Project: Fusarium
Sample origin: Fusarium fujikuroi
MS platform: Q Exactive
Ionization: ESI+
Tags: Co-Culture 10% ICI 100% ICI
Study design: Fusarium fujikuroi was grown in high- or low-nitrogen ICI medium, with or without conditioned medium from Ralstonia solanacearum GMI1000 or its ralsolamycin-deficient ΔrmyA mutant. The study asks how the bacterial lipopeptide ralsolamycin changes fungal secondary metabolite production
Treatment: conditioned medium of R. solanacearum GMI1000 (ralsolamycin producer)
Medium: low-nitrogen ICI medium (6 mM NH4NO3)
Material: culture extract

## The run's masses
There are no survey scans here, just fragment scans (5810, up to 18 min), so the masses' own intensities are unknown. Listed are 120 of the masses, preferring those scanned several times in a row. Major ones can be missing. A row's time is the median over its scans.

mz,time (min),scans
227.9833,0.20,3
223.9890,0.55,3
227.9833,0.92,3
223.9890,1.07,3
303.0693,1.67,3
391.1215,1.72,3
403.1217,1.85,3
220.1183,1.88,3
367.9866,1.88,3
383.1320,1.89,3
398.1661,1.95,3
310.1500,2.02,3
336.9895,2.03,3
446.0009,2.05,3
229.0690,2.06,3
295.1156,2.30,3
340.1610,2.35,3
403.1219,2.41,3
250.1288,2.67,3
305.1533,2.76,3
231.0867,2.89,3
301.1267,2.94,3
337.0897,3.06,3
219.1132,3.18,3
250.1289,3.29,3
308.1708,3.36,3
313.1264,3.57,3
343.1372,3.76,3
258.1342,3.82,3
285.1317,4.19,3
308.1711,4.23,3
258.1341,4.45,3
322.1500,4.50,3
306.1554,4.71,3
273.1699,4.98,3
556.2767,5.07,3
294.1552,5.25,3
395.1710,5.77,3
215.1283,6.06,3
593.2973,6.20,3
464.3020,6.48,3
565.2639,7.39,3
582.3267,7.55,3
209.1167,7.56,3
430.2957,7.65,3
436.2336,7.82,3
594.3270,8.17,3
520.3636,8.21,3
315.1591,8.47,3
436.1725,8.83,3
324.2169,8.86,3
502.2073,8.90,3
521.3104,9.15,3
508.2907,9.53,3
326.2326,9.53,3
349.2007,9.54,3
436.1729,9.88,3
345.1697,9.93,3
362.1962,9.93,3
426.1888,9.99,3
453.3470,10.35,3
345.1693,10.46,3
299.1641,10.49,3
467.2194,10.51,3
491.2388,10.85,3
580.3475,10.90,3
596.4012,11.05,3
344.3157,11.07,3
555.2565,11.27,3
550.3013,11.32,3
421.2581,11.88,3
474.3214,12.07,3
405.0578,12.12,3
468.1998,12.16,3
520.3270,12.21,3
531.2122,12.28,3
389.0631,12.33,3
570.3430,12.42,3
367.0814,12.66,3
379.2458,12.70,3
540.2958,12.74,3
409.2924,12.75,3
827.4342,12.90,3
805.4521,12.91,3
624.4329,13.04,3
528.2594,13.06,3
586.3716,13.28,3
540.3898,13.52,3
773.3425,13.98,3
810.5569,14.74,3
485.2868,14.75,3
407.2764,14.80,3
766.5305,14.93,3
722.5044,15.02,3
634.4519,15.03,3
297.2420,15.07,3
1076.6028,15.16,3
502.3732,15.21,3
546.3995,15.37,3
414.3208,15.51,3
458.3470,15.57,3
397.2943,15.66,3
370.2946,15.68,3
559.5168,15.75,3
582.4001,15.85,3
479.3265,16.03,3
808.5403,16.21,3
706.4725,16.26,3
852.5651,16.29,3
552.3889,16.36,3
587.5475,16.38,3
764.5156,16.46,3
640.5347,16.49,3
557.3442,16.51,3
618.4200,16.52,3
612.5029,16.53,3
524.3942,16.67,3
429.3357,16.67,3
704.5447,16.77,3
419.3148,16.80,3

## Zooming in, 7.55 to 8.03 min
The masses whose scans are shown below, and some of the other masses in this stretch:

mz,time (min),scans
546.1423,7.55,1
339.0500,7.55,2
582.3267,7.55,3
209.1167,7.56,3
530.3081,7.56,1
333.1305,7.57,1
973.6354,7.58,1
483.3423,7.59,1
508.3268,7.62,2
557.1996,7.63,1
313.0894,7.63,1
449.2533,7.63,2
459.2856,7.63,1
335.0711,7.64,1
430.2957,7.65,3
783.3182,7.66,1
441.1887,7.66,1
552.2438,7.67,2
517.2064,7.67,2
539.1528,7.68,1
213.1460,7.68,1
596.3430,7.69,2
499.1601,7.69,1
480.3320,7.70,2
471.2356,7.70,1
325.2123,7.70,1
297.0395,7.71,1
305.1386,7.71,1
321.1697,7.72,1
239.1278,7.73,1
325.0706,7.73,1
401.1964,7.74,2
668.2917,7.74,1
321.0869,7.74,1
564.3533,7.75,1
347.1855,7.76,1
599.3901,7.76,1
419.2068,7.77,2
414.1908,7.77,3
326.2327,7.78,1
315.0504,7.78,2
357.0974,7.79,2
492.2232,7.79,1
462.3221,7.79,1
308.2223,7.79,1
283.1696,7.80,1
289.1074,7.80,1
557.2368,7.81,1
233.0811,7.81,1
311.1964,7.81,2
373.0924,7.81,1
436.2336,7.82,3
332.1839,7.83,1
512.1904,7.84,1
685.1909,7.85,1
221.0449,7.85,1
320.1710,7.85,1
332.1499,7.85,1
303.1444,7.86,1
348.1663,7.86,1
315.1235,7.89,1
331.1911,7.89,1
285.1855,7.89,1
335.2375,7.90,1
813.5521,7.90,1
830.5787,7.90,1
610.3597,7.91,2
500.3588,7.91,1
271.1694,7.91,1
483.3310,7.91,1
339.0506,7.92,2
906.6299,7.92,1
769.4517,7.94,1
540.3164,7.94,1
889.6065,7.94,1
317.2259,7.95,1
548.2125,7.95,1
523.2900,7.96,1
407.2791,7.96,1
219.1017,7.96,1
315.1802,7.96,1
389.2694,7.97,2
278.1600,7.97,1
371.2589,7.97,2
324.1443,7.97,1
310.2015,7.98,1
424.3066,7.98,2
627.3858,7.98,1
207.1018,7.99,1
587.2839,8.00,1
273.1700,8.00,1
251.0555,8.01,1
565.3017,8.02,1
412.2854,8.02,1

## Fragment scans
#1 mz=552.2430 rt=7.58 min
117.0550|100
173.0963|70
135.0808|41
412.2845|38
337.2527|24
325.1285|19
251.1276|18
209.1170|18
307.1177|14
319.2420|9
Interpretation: The ion is C27H38NO11+. Confidence 0.99.
Peaks: 117.0550 C5H9O3+; 173.0963 C12H13O+; 209.1170 C12H17O3+; 251.1276 C14H19O4+; 307.1177 C16H19O6+; 319.2420 C24H31+; 325.1285 C16H21O7+; 337.2527 C24H33O+

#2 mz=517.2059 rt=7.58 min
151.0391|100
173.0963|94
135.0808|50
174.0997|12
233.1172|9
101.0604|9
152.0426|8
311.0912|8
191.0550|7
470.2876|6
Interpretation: Ion C27H33O10+, likely [M+H]+ of C27H32O10; structure open. Confidence 0.78.
Peaks: 101.0604 C5H9O2+; 151.0391 C8H7O3+; 173.0963 C12H13O+; 191.0550 C7H11O6+; 233.1172 C14H17O3+; 311.0912 C18H15O5+

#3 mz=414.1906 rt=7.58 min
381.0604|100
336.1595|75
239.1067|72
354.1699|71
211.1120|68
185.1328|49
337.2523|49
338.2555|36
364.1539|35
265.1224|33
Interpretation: Tentative composition C23H28NO6+. Confidence 0.77.
Peaks: 185.1328 C14H17+; 211.1120 C15H15O+; 239.1067 C16H15O2+ (loss of C7H13NO4); 265.1224 C18H17O2+ (loss of C5H11NO4); 336.1595 C21H22NO3+ (loss of C2H6O3); 354.1699 C21H24NO4+ (loss of C2H4O2); 364.1539 C22H22NO4+

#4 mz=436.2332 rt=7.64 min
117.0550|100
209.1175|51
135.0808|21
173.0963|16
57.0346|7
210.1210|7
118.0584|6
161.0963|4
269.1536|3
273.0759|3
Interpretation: Ion C23H34NO7+, likely [M+NH4]+ of C23H30O7; structure open. Confidence 0.98. Class: Benzene and substituted derivatives.
Peaks: 57.0346 C3H5O+; 117.0550 C5H9O3+; 173.0963 C12H13O+; 209.1175 C12H17O3+
Possible structures for C23H30O7 [M+NH4]+ (probability): CC(=O)OCC(O)COc1ccc(C(C)(C)c2ccc(OCC(O)CO)cc2)cc1 (in silico): 20%; CC(=O)OC(CO)COc1ccc(C(C)(C)c2ccc(OCC(O)CO)cc2)cc1 (in silico): 4%; none of these: 76%

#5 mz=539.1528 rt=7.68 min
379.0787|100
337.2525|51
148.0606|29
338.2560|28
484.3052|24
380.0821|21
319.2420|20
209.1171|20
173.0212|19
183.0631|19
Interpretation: Ion C26H28NaO11+, likely [M+Na]+ of C26H28O11; structure open. Confidence 0.77.
Peaks: 173.0212 C8H6NaO3+; 183.0631 C7H12NaO4+; 209.1171 C12H17O3+; 379.0787 C19H16NaO7+ (loss of C7H12O4)

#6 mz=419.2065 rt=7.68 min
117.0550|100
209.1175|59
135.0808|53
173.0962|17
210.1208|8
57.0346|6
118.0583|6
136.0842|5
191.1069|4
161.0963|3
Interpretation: Comes out with scan 4, and together they fit one molecule, C23H30O7, as [M+NH4]+ there and [M+H]+ here. That would make the ion C23H31O7+.
Peaks: 57.0346 C3H5O+; 117.0550 C5H9O3+; 173.0962 C12H13O+; 209.1175 C12H17O3+
Possible structures for C23H30O7 [M+H]+ (probability): CC(=O)OCC(O)COc1ccc(C(C)(C)c2ccc(OCC(O)CO)cc2)cc1 (in silico): 14%; CC(=O)OC(CO)COc1ccc(C(C)(C)c2ccc(OCC(O)CO)cc2)cc1 (in silico): 5%; none of these: 81%

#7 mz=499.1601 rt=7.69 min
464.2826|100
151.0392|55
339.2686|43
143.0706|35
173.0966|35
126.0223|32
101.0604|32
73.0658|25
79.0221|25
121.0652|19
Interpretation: Small ions: 101.0604 C5H9O2+, 73.0658 C4H9O+.

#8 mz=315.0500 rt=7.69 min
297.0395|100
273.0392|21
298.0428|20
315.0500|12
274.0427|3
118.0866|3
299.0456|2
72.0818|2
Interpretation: Formula C16H10O7 ([M+H]+), rings plus double bonds: 12. No structure assigned.
Peaks: 273.0392 C14H9O6+ (loss of C2H2O); 297.0395 C16H9O6+ (loss of H2O); 315.0500 C16H11O7+ precursor

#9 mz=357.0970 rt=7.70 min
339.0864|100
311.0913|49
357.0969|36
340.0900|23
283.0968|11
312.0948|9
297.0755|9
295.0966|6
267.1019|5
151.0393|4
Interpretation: Ion C19H17O7+, likely [M+H]+ of C19H16O7; structure open. Confidence 0.99.
Peaks: 267.1019 C17H15O3+ (loss of C2H2O4); 283.0968 C17H15O4+ (loss of C2H2O3); 295.0966 C18H15O4+ (loss of CH2O3); 297.0755 C17H13O5+ (loss of C2H4O2); 311.0913 C18H15O5+ (loss of CH2O2); 339.0864 C19H15O6+ (loss of H2O); 357.0969 C19H17O7+ precursor

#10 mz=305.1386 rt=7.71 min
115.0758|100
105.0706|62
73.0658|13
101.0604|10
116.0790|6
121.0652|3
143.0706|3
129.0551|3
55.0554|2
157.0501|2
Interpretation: Tentative composition C17H21O5+. Confidence 0.77.
Peaks: 73.0658 C4H9O+; 101.0604 C5H9O2+; 105.0706 C8H9+; 115.0758 C6H11O2+ (loss of C11H10O3)

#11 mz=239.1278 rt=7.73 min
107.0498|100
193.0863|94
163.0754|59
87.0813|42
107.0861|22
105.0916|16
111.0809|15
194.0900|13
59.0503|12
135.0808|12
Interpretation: Ion C13H19O4+, likely [M+H]+ of C13H18O4; structure open. Confidence 0.99.
Peaks: 59.0503 C3H7O+ (loss of C10H12O3); 87.0813 C5H11O+ (loss of C8H8O3); 105.0916 C5H13O2+ (loss of C8H6O2); 107.0498 C7H7O+ (loss of C6H12O3); 107.0861 C8H11+ (loss of C5H8O4); 111.0809 C7H11O+ (loss of C6H8O3); 163.0754 C10H11O2+ (loss of C3H8O2); 193.0863 C11H13O3+ (loss of C2H6O)

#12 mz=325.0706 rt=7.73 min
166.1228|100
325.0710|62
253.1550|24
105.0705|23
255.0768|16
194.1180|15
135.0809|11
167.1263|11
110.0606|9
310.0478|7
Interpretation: Tentative composition C18H13O6+. This ion alone may not settle the call. Much of the strong signal is not assigned to this ion.

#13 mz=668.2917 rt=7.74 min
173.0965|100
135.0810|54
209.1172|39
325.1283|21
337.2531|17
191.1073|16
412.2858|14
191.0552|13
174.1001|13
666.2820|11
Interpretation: Tentative composition C32H46NO14+. Confidence 0.60.
Peaks: 173.0965 C12H13O+; 191.0552 C7H11O6+; 191.1073 C12H15O2+; 209.1172 C12H17O3+; 325.1283 C16H21O7+; 337.2531 C24H33O+; 412.2858 C26H38NO3+
Possible structures for C32H42O14 [M+NH4]+ (probability): CC1(C)OC2CC(=O)OCC23C1CC(=O)C1(C)C3CCC(C)(C(OC2OC(CO)C(O)C(O)C2O)c2ccoc2)C12OC2C(=O)O: 14%; CCCC(=O)OC1CC(OC(C)=O)C(COC(C)=O)=CC2OC(=O)C3(C)OC23C(OC(C)=O)C2C3(C)OC3CC(OC(C)=O)C12C: 3%; none of these: 83%

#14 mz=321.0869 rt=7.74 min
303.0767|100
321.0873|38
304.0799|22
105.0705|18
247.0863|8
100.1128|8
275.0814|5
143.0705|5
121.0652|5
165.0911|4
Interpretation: Tentative composition C18H13N2O4+. Confidence 0.64.
Peaks: 247.0863 C16H11N2O+ (loss of C2H2O3); 275.0814 C17H11N2O2+ (loss of CH2O2); 303.0767 C18H11N2O3+ (loss of H2O); 321.0873 C18H13N2O4+ precursor

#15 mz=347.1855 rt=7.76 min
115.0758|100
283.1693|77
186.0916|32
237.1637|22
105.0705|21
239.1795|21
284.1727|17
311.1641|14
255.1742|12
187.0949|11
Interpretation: Ion C20H27O5+, likely [M+H]+ of C20H26O5; structure open. Confidence 0.85.
Peaks: 105.0705 C8H9+; 115.0758 C6H11O2+; 237.1637 C18H21+ (loss of C2H6O5); 239.1795 C18H23+ (loss of C2H4O5); 255.1742 C18H23O+ (loss of C2H4O4); 283.1693 C19H23O2+ (loss of CH2O2 + H2O); 311.1641 C20H23O3+ (loss of 2 H2O)

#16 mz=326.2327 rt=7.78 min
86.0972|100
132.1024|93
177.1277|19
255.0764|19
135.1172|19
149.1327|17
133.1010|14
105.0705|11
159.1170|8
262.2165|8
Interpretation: Ion C18H32NO4+, likely [M+H]+ of C18H31NO4; structure open. Confidence 0.95. Class: Carboxylic acids and derivatives.
Peaks: 86.0972 C5H12N+; 105.0705 C8H9+; 132.1024 C6H14NO2+ (loss of C12H18O2); 133.1010 C10H13+ (loss of C8H19NO4); 135.1172 C10H15+ (loss of C8H17NO4); 149.1327 C11H17+ (loss of C7H15NO4); 159.1170 C12H15+; 177.1277 C12H17O+ (loss of C6H15NO3); 262.2165 C17H28NO+ (loss of CH2O2 + H2O)

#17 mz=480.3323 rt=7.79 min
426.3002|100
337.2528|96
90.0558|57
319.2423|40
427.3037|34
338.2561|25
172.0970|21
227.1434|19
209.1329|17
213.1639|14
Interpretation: C27H45NO6, seen as [M+H]+. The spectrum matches Ala-CA, CC(NC(=O)CCC(C)C1CCC2C3C(O)CC4CC(O)CCC4(C)C3CC(O)C12C)C(=O)O (MSI level 2).
Peaks: 90.0558 C3H8NO2+; 172.0970 C8H14NO3+ (*C(C)CCC(=O)NC(C)C(=O)O); 209.1329 C16H17+; 213.1639 C16H21+; 227.1434 C16H19O+; 319.2423 C24H31+; 337.2528 C24H33O+; 426.3002 C27H40NO3+ (loss of 3 H2O)

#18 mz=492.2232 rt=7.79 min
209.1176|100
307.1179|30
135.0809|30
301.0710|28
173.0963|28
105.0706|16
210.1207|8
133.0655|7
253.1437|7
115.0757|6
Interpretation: Small ions: 105.0706 C8H9+.

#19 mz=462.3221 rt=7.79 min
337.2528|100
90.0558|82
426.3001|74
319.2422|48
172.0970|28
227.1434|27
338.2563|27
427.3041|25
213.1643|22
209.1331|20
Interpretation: The ion is C27H44NO5+. Confidence 1.00. Class: Steroids and steroid derivatives.
Peaks: 90.0558 C3H8NO2+; 172.0970 C8H14NO3+; 209.1331 C16H17+; 213.1643 C16H21+; 227.1434 C16H19O+; 319.2422 C24H31+; 337.2528 C24H33O+; 426.3001 C27H40NO3+ (loss of 2 H2O)

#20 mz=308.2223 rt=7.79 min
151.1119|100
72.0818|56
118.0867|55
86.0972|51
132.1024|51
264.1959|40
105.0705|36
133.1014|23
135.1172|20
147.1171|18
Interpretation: Appears at about the same time as scan 16, and the two masses fit one molecule, C18H31NO4, as [M+H]+ there and [M+H-H2O]+ here. The ion is then C18H30NO3+.
Peaks: 72.0818 C4H10N+; 86.0972 C5H12N+; 105.0705 C8H9+; 118.0867 C5H12NO2+ (loss of C13H18O); 132.1024 C6H14NO2+ (loss of C12H16O); 133.1014 C10H13+ (loss of C8H17NO3); 135.1172 C10H15+ (loss of C8H15NO3); 147.1171 C11H15+ (loss of C7H15NO3); 151.1119 C10H15O+ (loss of C8H15NO2); 264.1959 C16H26NO2+ (loss of C2H4O)

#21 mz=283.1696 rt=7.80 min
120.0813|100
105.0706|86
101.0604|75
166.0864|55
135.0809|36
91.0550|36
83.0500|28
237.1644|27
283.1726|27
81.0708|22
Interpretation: Mass differences fit CH2O2 to 237.1644. Small ions: 120.0813 C8H10N+, 105.0706 C8H9+, 101.0604 C5H9O2+, 91.0550 C7H7+, 83.0500 C5H7O+, 81.0708 C6H9+.

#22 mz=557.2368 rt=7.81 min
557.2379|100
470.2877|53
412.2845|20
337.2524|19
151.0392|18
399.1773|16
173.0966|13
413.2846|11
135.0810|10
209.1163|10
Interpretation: Unknown.

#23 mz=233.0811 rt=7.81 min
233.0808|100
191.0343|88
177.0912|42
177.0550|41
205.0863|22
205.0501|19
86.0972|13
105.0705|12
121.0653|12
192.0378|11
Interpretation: Precursor ion composition C13H13O4+; no structure assigned.
Peaks: 105.0705 C8H9+ (loss of C5H4O4); 177.0550 C10H9O3+ (loss of C3H4O); 177.0912 C11H13O2+ (loss of C2O2); 191.0343 C10H7O4+ (loss of C3H6); 205.0501 C11H9O4+ (loss of C2H4); 205.0863 C12H13O3+ (loss of CO); 233.0808 C13H13O4+ precursor

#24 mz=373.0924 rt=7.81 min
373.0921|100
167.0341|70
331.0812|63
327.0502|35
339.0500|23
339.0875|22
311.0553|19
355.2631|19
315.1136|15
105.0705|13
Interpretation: Formula only (level 4): C19H16O8, [M+H]+.
Peaks: 105.0705 C8H9+; 167.0341 C8H7O4+; 311.0553 C17H11O6+ (loss of C2H6O2); 327.0502 C17H11O7+ (loss of C2H6O); 331.0812 C17H15O7+ (loss of C2H2O); 339.0500 C18H11O7+; 373.0921 C19H17O8+ precursor

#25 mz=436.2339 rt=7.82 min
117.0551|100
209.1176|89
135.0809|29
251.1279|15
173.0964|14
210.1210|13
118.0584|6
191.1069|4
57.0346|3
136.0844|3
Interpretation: Ion C23H34NO7+, likely [M+NH4]+ of C23H30O7; structure open. Confidence 0.99. Class: Benzene and substituted derivatives.
Peaks: 117.0551 C5H9O3+; 173.0964 C12H13O+; 209.1176 C12H17O3+; 251.1279 C14H19O4+ (loss of C9H15NO3)
Possible structures for C23H30O7 [M+NH4]+ (probability): CC(=O)OCC(O)COc1ccc(C(C)(C)c2ccc(OCC(O)CO)cc2)cc1 (in silico): 20%; CC(=O)OC(CO)COc1ccc(C(C)(C)c2ccc(OCC(O)CO)cc2)cc1 (in silico): 4%; none of these: 76%

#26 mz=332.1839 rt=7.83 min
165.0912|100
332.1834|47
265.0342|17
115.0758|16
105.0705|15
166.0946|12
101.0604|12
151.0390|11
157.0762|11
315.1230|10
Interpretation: Ion C17H27NNaO4+, likely [M+Na]+ of C17H27NO4; structure open. Confidence 0.87. Class: Carboxylic acids and derivatives. This ion alone may not settle the call.
Peaks: 101.0604 C5H9O2+; 105.0705 C8H9+; 115.0758 C6H11O2+; 151.0390 C8H7O3+ (loss of C9H20NNaO); 165.0912 C10H13O2+ (loss of C7H14NNaO2); 332.1834 C17H27NNaO4+ precursor

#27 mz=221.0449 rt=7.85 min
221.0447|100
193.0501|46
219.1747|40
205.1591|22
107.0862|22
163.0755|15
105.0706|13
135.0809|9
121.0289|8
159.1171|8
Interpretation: Mass differences fit CO to 193.0501.

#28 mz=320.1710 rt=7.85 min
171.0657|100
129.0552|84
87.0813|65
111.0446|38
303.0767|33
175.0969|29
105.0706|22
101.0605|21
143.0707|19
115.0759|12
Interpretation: Ion C14H26NO7+, likely [M+NH4]+ of C14H22O7; structure open. Confidence 0.94.
Peaks: 87.0813 C5H11O+; 101.0605 C5H9O2+; 105.0706 C8H9+; 111.0446 C6H7O2+; 115.0759 C6H11O2+; 129.0552 C6H9O3+ (loss of C8H17NO4); 143.0707 C7H11O3+ (loss of C7H15NO4); 171.0657 C8H11O4+ (loss of C6H15NO3); 175.0969 C8H15O4+ (loss of C6H11NO3)

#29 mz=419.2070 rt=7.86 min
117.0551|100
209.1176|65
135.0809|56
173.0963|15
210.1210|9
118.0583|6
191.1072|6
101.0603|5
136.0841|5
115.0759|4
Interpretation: This mass peaks at the same time as that of scan 4, and together they fit one molecule, C23H30O7, as [M+NH4]+ there and [M+H]+ here. The ion is then C23H31O7+.
Peaks: 101.0603 C5H9O2+; 115.0759 C6H11O2+; 117.0551 C5H9O3+; 173.0963 C12H13O+; 191.1072 C12H15O2+; 209.1176 C12H17O3+
Possible structures for C23H30O7 [M+H]+ (probability): CC(=O)OCC(O)COc1ccc(C(C)(C)c2ccc(OCC(O)CO)cc2)cc1 (in silico): 14%; CC(=O)OC(CO)COc1ccc(C(C)(C)c2ccc(OCC(O)CO)cc2)cc1 (in silico): 5%; none of these: 81%

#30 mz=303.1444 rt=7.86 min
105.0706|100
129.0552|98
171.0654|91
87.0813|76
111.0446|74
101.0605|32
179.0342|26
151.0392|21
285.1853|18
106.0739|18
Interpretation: Ion C14H23O7+, likely [M+H]+ of C14H22O7; structure open. This ion alone may not settle the call. Confidence 0.76.
Peaks: 87.0813 C5H11O+; 101.0605 C5H9O2+; 105.0706 C8H9+ (loss of C6H14O7); 111.0446 C6H7O2+ (loss of C8H16O5); 129.0552 C6H9O3+ (loss of C8H14O4); 151.0392 C8H7O3+; 171.0654 C8H11O4+ (loss of C6H12O3)

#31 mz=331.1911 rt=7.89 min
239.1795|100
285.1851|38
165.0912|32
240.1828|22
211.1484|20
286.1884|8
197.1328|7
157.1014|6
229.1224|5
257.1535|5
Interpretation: Level 3: related to the [M+H]+ ion of Gibberellin A12, C=C1CC23CC1CCC2C1(C)CCCC(C)(C(=O)O)C1C3C(=O)O, with -H2 (-2.0157 Da). Ion C20H27O4+, neutral C20H26O4. The link is tentative.
Peaks: 157.1014 C12H13+ (loss of C8H14O4); 197.1328 C15H17+ (loss of C5H10O4); 211.1484 C16H19+ (loss of C4H8O4); 229.1224 C15H17O2+ (loss of C5H10O2); 239.1795 C18H23+ (loss of C2H4O4); 285.1851 C19H25O2+ (loss of CH2O2)

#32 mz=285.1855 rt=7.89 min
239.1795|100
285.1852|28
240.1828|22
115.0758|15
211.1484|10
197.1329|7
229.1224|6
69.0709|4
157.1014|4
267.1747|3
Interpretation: The ion is C19H25O2+. Confidence 1.00.
Peaks: 69.0709 C5H9+; 115.0758 C6H11O2+ (loss of C13H14); 197.1329 C15H17+ (loss of C4H8O2); 211.1484 C16H19+ (loss of C3H6O2); 229.1224 C15H17O2+ (loss of C4H8); 239.1795 C18H23+ (loss of CH2O2); 285.1852 C19H25O2+ precursor

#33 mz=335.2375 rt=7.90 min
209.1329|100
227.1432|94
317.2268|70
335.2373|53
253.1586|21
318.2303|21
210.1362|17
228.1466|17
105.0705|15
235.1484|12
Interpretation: Tentative composition C24H31O+. May be an in-source fragment. Confidence 0.85.
Peaks: 105.0705 C8H9+; 209.1329 C16H17+ (loss of C8H14O); 227.1432 C16H19O+ (loss of C8H12); 235.1484 C18H19+ (loss of C6H12O); 253.1586 C18H21O+ (loss of C6H10); 317.2268 C24H29+ (loss of H2O); 335.2373 C24H31O+ precursor

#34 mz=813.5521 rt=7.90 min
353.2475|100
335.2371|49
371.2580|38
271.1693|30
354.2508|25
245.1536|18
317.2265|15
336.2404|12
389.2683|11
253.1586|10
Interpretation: The ion is C48H77O10+. Confidence 1.00. Class: Steroids and steroid derivatives.
Peaks: 245.1536 C16H21O2+; 253.1586 C18H21O+; 271.1693 C18H23O2+; 317.2265 C24H29+; 335.2371 C24H31O+; 353.2475 C24H33O2+; 371.2580 C24H35O3+; 389.2683 C24H37O4+

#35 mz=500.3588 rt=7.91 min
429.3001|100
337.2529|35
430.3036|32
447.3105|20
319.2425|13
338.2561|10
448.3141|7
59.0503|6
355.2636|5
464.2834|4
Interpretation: Ion C27H50NO7+, likely [M+NH4]+ of C27H46O7; structure open. Confidence 0.98. Class: Steroids and steroid derivatives.
Peaks: 59.0503 C3H7O+; 337.2529 C24H33O+; 355.2636 C24H35O2+; 429.3001 C27H41O4+; 447.3105 C27H43O5+ (loss of 2 H2O + NH3)
Possible structures for C27H46O7 [M+NH4]+ (probability): CC(CCC(=O)OCC(O)CO)C1CCC2C3C(O)CC4CC(O)CCC4(C)C3CC(O)C12C (in silico): 9%; CC(CCC(=O)OC(CO)CO)C1CCC2C3C(O)CC4CC(O)CCC4(C)C3CC(O)C12C (in silico): 3%; none of these: 88%

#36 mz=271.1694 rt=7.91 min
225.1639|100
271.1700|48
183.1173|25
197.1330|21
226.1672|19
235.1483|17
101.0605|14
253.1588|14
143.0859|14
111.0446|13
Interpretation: The ion is C18H23O2+. Confidence 0.99.
Peaks: 101.0605 C5H9O2+ (loss of C13H14); 111.0446 C6H7O2+ (loss of C12H16); 143.0859 C11H11+ (loss of C7H12O2); 183.1173 C14H15+ (loss of C4H8O2); 197.1330 C15H17+ (loss of C3H6O2); 225.1639 C17H21+ (loss of CH2O2); 235.1483 C18H19+ (loss of 2 H2O); 253.1588 C18H21O+ (loss of H2O); 271.1700 C18H23O2+ precursor

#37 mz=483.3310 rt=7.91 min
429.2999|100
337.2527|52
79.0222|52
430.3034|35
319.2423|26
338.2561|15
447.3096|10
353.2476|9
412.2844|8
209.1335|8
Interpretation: Elutes with scan 35, and the two masses fit one molecule, C27H46O7, as [M+NH4]+ there and [M+H]+ here. The ion is then C27H47O7+.
Peaks: 209.1335 C16H17+; 319.2423 C24H31+; 337.2527 C24H33O+; 353.2476 C24H33O2+; 429.2999 C27H41O4+ (loss of 3 H2O); 447.3096 C27H43O5+ (loss of 2 H2O)

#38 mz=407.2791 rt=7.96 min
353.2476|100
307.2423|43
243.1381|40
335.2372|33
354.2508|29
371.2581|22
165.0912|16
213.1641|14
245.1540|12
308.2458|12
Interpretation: Tentative: 3-alpha-7-beta-12-keto (C24H38O5, [M+H]+), CC(CCC(=O)O)C1CCC2C3C(O)CC4CC(O)CCC4(C)C3CC(=O)C12C, or a close isomer. (Lipids and lipid-like molecules > Steroids and steroid derivatives).
Peaks: 213.1641 C16H21+ (loss of C8H18O5); 245.1540 C16H21O2+ (loss of C8H18O3); 307.2423 C23H31+; 335.2372 C24H31O+; 353.2476 C24H33O2+ (loss of 3 H2O); 371.2581 C24H35O3+ (loss of 2 H2O)

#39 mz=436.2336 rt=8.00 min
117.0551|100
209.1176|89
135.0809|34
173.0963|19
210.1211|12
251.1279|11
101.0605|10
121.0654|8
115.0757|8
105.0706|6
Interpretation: Ion C23H34NO7+, likely [M+NH4]+ of C23H30O7; structure open. Confidence 0.95. Class: Benzene and substituted derivatives.
Peaks: 101.0605 C5H9O2+; 105.0706 C8H9+; 115.0757 C6H11O2+; 117.0551 C5H9O3+; 173.0963 C12H13O+; 209.1176 C12H17O3+; 251.1279 C14H19O4+ (loss of C9H15NO3)
Possible structures for C23H30O7 [M+NH4]+ (probability): CC(=O)OCC(O)COc1ccc(C(C)(C)c2ccc(OCC(O)CO)cc2)cc1 (in silico): 20%; CC(=O)OC(CO)COc1ccc(C(C)(C)c2ccc(OCC(O)CO)cc2)cc1 (in silico): 4%; none of these: 76%

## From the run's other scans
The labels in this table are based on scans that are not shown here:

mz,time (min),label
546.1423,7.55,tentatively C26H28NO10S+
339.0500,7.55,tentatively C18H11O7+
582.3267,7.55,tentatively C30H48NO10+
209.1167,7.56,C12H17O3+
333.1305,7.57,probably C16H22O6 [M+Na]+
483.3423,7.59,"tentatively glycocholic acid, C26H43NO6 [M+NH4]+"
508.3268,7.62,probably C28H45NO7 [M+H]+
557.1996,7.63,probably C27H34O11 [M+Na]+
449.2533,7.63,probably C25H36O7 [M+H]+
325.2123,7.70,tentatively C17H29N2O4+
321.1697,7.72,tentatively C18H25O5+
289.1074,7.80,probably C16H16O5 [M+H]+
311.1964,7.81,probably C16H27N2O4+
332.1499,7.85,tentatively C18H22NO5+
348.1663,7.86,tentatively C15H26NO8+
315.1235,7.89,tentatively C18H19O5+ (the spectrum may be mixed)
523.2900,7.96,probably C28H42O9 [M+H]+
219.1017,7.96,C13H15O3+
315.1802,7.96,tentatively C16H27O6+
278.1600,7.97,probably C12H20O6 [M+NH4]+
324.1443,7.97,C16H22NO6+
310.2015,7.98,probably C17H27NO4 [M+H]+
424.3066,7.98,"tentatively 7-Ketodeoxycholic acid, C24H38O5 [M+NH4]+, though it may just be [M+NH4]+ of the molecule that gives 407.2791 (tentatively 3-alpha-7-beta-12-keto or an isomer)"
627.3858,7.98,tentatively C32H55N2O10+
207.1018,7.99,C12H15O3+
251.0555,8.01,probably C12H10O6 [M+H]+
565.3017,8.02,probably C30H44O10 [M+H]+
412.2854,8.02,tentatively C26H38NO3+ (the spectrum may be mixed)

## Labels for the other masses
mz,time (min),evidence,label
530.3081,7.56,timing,probably [M+Na]+ of the molecule that gives 508.3268 (C28H45NO7)
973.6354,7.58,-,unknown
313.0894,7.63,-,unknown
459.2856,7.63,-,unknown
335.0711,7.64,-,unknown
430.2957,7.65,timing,probably [M+H-2H2O]+ of the molecule that gives 483.3423 (tentatively glycocholic acid)
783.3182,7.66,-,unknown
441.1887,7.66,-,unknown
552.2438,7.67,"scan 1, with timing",probably [M+NH4]+ of the molecule that gives 557.1996 (C27H34O11)
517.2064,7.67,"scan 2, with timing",probably [M+H-H2O]+ of the molecule that gives 557.1996 (C27H34O11)
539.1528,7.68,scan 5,probably C26H28O11 [M+Na]+
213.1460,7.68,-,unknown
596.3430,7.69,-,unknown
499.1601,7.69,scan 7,unknown
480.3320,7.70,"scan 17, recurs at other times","putatively Ala-CA, C27H45NO6 [M+H]+ (perhaps background, or a peak's tail)"
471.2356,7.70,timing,probably [M+Na]+ of the molecule that gives 449.2533 (C25H36O7)
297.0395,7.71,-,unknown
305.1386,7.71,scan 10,tentatively C17H21O5+
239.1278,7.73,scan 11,probably C13H18O4 [M+H]+
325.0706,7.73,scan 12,tentatively C18H13O6+ (the spectrum may be mixed)
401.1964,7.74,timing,probably [M+H-H2O]+ of the molecule that gives 419.2068 (C23H30O7)
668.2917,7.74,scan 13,tentatively C32H46NO14+
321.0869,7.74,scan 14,tentatively C18H13N2O4+
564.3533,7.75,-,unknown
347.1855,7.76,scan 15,probably C20H26O5 [M+H]+
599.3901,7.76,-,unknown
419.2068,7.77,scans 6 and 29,probably C23H30O7 [M+H]+
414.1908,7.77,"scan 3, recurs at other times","tentatively C23H28NO6+ (perhaps background, or a peak's tail)"
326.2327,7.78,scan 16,probably C18H31NO4 [M+H]+
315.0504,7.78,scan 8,probably C16H10O7 [M+H]+
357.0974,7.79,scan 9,probably C19H16O7 [M+H]+
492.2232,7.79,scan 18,unknown
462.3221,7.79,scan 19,C27H44NO5+
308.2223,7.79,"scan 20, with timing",probably [M+H-H2O]+ of the molecule that gives 326.2327 (C18H31NO4)
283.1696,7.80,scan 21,unknown
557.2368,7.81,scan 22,unknown
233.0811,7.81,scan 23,C13H13O4+
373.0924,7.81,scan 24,probably C19H16O8 [M+H]+
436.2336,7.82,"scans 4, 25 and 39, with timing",probably [M+NH4]+ of the molecule that gives 419.2068 (C23H30O7)
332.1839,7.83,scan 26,probably C17H27NO4 [M+Na]+
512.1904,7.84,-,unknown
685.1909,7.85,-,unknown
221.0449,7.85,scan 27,unknown
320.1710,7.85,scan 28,probably C14H22O7 [M+NH4]+
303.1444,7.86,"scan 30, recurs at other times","probably C14H22O7 [M+H]+ (perhaps background, or a peak's tail)"
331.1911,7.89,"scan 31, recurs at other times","probably C20H26O4 [M+H]+ (perhaps background, or a peak's tail)"
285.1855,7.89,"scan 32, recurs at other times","C19H25O2+ (perhaps background, or a peak's tail)"
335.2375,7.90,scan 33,tentatively C24H31O+
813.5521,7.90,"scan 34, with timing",probably [2M+H]+ of the molecule that gives 407.2791 (tentatively 3-alpha-7-beta-12-keto or an isomer)
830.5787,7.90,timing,probably [2M+NH4]+ of the molecule that gives 407.2791 (tentatively 3-alpha-7-beta-12-keto or an isomer)
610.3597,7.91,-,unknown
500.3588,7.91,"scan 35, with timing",probably [M+NH4]+ of the molecule that gives 483.3310 (C27H46O7)
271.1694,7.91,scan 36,C18H23O2+
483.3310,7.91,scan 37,probably C27H46O7 [M+H]+
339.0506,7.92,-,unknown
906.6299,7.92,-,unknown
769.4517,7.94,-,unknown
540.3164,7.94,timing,probably [M+NH4]+ of the molecule that gives 523.2900 (C28H42O9)
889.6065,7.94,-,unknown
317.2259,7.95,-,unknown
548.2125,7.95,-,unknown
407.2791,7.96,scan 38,"tentatively 3-alpha-7-beta-12-keto or an isomer, C24H38O5 [M+H]+"
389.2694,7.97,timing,probably [M+H-H2O]+ of the molecule that gives 407.2791 (tentatively 3-alpha-7-beta-12-keto or an isomer)
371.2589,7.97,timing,probably [M+H-2H2O]+ of the molecule that gives 407.2791 (tentatively 3-alpha-7-beta-12-keto or an isomer)
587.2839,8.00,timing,probably [M+Na]+ of the molecule that gives 565.3017 (C30H44O10)
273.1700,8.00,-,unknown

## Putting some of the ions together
- At 7.59 min, 2 masses probably come from one molecule, tentatively glycocholic acid (C26H43NO6): 483.3423 [M+NH4]+ and 430.2957 [M+H-2H2O]+.
- At 7.62 min, 2 masses probably come from one molecule, C28H45NO7: 508.3268 [M+H]+ and 530.3081 [M+Na]+.
- At 7.63 min, 3 masses probably come from one molecule, C27H34O11: 557.1996 [M+Na]+, 552.2438 [M+NH4]+ and 517.2064 [M+H-H2O]+.
- At 7.63 min, 2 masses probably come from one molecule, C25H36O7: 449.2533 [M+H]+ and 471.2356 [M+Na]+.
- At 7.77 min, 3 masses probably come from one molecule, C23H30O7: 419.2068 [M+H]+, 436.2336 [M+NH4]+ and 401.1964 [M+H-H2O]+.
- At 7.78 min, 2 masses probably come from one molecule, C18H31NO4: 326.2327 [M+H]+ and 308.2223 [M+H-H2O]+.
- At 7.91 min, 2 masses probably come from one molecule, C27H46O7: 483.3310 [M+H]+ and 500.3588 [M+NH4]+.
- At 7.96 min, 2 masses probably come from one molecule, C28H42O9: 523.2900 [M+H]+ and 540.3164 [M+NH4]+.
- At 7.96 min, 5 masses probably come from one molecule, tentatively 3-alpha-7-beta-12-keto or an isomer (C24H38O5): 407.2791 [M+H]+, 389.2694 [M+H-H2O]+, 371.2589 [M+H-2H2O]+, 813.5521 [2M+H]+ and 830.5787 [2M+NH4]+.
- At 8.02 min, 2 masses probably come from one molecule, C30H44O10: 565.3017 [M+H]+ and 587.2839 [M+Na]+.